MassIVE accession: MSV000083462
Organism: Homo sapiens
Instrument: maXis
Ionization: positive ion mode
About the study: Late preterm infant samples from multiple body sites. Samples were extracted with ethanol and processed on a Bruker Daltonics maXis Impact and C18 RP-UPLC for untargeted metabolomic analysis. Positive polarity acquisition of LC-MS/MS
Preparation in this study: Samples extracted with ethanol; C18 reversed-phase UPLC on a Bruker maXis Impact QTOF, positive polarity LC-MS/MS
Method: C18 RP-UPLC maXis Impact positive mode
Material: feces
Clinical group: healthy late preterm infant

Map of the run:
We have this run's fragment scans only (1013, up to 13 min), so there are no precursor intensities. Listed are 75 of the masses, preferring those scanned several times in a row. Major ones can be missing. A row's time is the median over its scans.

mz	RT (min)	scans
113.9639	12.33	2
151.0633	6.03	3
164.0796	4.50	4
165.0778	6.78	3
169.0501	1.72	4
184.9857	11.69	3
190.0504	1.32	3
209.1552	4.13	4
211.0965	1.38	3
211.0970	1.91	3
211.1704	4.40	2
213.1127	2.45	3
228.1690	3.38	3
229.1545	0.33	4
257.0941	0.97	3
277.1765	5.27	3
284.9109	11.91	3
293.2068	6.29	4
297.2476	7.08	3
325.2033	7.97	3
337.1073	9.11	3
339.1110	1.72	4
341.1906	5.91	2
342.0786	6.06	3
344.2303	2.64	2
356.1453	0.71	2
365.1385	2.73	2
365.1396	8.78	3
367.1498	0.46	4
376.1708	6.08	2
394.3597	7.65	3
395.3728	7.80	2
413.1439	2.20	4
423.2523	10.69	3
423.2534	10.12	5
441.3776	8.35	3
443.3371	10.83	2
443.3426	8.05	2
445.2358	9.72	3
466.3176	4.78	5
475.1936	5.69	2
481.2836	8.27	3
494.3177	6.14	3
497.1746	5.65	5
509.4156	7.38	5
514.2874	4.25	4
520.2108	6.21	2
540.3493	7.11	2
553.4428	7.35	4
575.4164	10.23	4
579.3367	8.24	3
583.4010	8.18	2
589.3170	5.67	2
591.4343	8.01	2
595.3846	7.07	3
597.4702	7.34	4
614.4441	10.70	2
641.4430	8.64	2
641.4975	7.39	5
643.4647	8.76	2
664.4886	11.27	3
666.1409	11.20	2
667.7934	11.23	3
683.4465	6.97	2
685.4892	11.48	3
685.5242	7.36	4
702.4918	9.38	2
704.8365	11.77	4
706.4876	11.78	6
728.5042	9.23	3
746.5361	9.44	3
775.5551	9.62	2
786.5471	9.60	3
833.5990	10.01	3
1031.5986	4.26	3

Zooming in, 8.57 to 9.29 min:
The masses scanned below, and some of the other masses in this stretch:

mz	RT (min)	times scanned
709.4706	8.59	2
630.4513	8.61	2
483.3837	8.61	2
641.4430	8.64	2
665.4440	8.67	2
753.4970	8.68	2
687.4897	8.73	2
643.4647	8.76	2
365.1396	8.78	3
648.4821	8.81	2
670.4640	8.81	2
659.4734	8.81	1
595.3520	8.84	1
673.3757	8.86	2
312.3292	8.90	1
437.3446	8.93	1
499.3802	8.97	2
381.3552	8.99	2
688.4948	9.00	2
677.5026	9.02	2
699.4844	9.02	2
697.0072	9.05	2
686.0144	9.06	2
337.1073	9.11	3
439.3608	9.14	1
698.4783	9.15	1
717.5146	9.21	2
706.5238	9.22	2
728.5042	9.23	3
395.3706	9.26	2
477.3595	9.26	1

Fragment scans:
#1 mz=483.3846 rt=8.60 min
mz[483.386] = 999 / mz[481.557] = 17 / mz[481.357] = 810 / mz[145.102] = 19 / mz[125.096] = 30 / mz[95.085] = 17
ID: The ion is C30H52NaO3+. This scan alone may not settle the call.

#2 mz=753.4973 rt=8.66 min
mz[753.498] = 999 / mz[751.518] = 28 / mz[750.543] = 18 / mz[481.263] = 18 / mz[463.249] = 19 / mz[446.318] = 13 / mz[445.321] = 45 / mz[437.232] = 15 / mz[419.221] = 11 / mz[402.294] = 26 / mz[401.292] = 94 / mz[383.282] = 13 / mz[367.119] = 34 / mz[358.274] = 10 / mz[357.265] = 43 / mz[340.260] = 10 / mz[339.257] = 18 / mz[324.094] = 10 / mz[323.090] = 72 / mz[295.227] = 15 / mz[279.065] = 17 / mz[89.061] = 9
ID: Best ion formula, uncertain: C36H75NaO12P+. (p = 0.51).
Chance of each structure for C36H75O12P [M+Na]+:
  CCCCCCCCCCOCCOCCOCCOCCOP(=O)(O)OCCOCCOCCOCCOCCCCCCCCCC 0.16
  something else 0.84
Peak assignments:
  753.498 C36H75NaO12P+ precursor
  437.232 C18H39NaO8P+
  419.221 C18H37NaO7P+
  339.257 C20H35O4+
  89.061 C4H9O2+

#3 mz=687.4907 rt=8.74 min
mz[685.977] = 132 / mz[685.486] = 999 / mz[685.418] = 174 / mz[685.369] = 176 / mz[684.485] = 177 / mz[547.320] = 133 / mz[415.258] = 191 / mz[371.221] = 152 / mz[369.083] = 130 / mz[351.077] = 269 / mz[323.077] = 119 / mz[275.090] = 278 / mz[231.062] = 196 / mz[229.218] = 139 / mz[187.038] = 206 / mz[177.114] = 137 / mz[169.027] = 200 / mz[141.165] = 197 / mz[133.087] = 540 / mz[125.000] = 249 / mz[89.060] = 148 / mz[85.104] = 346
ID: Best ion formula, uncertain: C34H71O13+.

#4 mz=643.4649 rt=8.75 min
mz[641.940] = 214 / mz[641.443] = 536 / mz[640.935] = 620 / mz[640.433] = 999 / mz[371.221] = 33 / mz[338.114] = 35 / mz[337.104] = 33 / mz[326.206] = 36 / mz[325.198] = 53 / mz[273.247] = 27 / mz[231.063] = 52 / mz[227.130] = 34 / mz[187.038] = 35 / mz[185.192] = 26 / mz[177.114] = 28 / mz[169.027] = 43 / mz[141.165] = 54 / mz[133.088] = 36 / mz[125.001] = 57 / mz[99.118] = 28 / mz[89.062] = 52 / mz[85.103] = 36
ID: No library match. No formula scored well. Fragments with one fitting formula: 141.165 C10H21+, 89.062 C4H9O2+.

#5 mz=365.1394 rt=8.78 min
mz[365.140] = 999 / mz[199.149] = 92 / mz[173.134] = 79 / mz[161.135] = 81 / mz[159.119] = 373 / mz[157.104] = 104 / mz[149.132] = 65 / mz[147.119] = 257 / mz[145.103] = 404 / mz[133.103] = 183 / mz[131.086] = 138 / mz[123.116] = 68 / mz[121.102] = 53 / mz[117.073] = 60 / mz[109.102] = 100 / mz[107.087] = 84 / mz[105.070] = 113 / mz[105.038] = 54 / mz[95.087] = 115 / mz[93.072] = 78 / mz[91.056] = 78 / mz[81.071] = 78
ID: Best ion formula, uncertain: C22H21O5+. (p = 0.64).
Peak assignments:
  365.140 C22H21O5+ precursor
  159.119 C12H15+
  147.119 C11H15+
  145.103 C11H13+
  133.103 C10H13+
  131.086 C10H11+
  121.102 C9H13+
  109.102 C8H13+
  107.087 C8H11+
  105.070 C8H9+
  95.087 C7H11+
  93.072 C7H9+
  91.056 C7H7+
  81.071 C6H9+

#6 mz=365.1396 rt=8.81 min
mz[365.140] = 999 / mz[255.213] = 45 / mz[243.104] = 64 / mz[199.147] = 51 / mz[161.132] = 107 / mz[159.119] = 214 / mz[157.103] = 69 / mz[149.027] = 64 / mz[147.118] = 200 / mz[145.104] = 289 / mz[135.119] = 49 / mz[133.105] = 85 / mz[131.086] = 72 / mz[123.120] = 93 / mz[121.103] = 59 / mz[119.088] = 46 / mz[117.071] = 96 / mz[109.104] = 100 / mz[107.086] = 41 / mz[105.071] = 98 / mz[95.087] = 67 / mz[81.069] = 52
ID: Best ion formula, uncertain: C22H21O5+. (p = 0.68).
Peak assignments:
  365.140 C22H21O5+ precursor
  243.104 C15H15O3+
  159.119 C12H15+
  157.103 C12H13+
  147.118 C11H15+
  135.119 C10H15+
  131.086 C10H11+
  121.103 C9H13+
  119.088 C9H11+
  117.071 C9H9+
  107.086 C8H11+
  105.071 C8H9+
  95.087 C7H11+
  81.069 C6H9+

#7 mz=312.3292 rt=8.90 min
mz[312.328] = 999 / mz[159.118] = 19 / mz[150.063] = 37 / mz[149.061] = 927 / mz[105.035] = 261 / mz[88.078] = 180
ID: The ion is C20H42NO+. This scan alone may not settle the call.

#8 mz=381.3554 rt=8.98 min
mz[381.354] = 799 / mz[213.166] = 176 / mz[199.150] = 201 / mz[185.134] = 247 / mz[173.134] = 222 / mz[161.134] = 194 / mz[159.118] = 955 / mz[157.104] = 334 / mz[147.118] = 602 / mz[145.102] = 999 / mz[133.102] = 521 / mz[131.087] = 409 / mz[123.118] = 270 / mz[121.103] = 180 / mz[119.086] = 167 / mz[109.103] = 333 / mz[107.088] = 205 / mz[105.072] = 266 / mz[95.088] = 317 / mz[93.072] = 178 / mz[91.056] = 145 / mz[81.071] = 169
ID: Likely formula C28H48O2 ([M+H-2H2O]+, ion C28H45+). (p = 0.72).
Peak assignments:
  381.354 C28H45+ precursor
  213.166 C16H21+
  199.150 C15H19+
  185.134 C14H17+
  173.134 C13H17+
  161.134 C12H17+
  159.118 C12H15+
  157.104 C12H13+
  147.118 C11H15+
  145.102 C11H13+
  133.102 C10H13+
  131.087 C10H11+
  123.118 C9H15+
  121.103 C9H13+
  119.086 C9H11+
  109.103 C8H13+
  107.088 C8H11+
  105.072 C8H9+
  95.088 C7H11+
  93.072 C7H9+
  91.056 C7H7+
  81.071 C6H9+

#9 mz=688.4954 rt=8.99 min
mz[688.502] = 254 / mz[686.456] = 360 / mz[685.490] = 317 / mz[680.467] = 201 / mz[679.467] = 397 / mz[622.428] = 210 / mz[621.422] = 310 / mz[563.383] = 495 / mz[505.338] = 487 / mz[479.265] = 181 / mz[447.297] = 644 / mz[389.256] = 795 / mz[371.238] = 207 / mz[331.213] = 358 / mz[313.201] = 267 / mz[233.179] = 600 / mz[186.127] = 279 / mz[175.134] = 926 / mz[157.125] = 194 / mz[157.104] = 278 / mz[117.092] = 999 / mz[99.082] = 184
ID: Best ion formula, uncertain: C37H70NO10+. This ion alone may not settle the call. (p = 0.58).
Peak assignments:
  688.502 C37H70NO10+ precursor
  622.428 C35H60NO8+
  563.383 C29H55O10+
  505.338 C26H49O9+
  447.297 C23H43O8+
  389.256 C20H37O7+
  371.238 C27H31O+
  331.213 C17H31O6+
  313.201 C17H29O5+
  186.127 C13H16N+
  175.134 C9H19O3+
  157.125 C9H17O2+
  117.092 C6H13O2+
  99.082 C6H11O+

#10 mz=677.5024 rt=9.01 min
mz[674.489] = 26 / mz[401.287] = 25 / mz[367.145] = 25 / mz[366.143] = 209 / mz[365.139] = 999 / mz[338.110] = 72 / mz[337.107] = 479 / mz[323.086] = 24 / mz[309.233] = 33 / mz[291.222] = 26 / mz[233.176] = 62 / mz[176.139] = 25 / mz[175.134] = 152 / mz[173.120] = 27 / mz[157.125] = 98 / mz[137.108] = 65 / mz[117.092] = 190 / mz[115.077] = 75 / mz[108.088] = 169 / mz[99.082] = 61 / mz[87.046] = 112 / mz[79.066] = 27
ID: Best ion formula, uncertain: C37H70N2NaO7+. This scan alone may not settle the call.

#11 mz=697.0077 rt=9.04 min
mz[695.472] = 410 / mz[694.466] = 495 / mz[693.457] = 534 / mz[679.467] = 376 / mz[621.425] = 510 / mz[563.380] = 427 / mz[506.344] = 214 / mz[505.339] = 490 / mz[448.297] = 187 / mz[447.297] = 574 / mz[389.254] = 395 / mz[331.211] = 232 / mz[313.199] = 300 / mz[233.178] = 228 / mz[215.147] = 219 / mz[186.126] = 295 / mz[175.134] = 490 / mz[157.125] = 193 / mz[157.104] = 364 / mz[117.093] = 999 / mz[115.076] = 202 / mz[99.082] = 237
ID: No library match. No formula scored well.

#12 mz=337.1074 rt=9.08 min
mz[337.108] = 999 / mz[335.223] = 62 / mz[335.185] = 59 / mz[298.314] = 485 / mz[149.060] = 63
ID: Best ion formula, uncertain: C18H18NaO5+. This scan alone may not settle the call.

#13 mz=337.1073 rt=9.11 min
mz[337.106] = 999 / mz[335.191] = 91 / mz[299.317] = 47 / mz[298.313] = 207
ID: Best ion formula, uncertain: C18H18NaO5+. This scan alone may not settle the call.

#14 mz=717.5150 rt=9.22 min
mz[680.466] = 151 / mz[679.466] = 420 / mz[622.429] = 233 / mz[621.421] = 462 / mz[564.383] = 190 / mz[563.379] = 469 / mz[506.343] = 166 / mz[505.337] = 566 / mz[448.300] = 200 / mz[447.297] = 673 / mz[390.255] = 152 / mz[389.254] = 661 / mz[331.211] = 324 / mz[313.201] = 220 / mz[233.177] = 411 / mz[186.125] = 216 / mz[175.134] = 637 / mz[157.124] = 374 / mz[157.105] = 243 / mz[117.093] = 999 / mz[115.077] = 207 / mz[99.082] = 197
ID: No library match. No formula scored well.

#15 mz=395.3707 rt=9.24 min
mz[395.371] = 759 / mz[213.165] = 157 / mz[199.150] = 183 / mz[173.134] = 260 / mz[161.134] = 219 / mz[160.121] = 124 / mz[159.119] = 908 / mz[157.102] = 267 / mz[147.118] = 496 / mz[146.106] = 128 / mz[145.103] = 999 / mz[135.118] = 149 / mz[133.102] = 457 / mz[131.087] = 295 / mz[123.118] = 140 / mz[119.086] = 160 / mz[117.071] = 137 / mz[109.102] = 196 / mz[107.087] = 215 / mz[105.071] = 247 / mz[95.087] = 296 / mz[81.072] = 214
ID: Best ion formula, uncertain: C29H47+. (p = 0.88). Likely class: Steroids and steroid derivatives.
Chance of each structure:
  Ikshusterol, CCC(CCC(C)C1CCC2C3C(O)C=C4CC(O)CCC4(C)C3CCC12C)C(C)C as [M+H-2H2O]+ 0.19
  Stigmast-4-ene-3,6-diol, CCC(CCC(C)C1CCC2C3CC(O)C4=CC(O)CCC4(C)C3CCC12C)C(C)C as [M+H-2H2O]+ 0.04
  CCC(CCC(C)C1CCC2C3C=CC4=CC=CCC4(C)C3CCC12C)C(C)C as [M+H]+ 0.04
  something else 0.73
Peak assignments:
  395.371 C29H47+ precursor
  213.165 C16H21+
  199.150 C15H19+
  173.134 C13H17+
  161.134 C12H17+
  159.119 C12H15+
  157.102 C12H13+
  147.118 C11H15+
  145.103 C11H13+
  135.118 C10H15+
  133.102 C10H13+
  131.087 C10H11+
  123.118 C9H15+
  119.086 C9H11+
  117.071 C9H9+
  109.102 C8H13+
  107.087 C8H11+
  105.071 C8H9+
  95.087 C7H11+
  81.072 C6H9+

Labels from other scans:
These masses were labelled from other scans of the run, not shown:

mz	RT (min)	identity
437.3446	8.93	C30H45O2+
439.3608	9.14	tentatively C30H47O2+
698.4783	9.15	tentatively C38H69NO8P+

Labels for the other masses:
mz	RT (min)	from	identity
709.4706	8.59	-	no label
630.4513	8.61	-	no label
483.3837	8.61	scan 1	probably C30H52NaO3+
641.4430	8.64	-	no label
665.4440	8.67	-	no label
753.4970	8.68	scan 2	tentatively C36H75NaO12P+
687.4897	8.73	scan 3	tentatively C34H71O13+
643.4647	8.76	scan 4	no label
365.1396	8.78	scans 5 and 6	tentatively C22H21O5+
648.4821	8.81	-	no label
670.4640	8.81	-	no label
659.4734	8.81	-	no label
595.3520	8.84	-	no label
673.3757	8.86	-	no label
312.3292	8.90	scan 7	probably C20H42NO+
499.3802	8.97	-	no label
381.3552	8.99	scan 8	probably C28H48O2 [M+H-2H2O]+
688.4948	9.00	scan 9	tentatively C37H70NO10+
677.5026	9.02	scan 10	tentatively C37H70N2NaO7+
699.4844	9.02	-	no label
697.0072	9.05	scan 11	no label
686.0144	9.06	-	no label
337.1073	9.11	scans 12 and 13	tentatively C18H18NaO5+
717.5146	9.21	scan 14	no label
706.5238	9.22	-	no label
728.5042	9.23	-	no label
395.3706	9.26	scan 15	tentatively C29H47+
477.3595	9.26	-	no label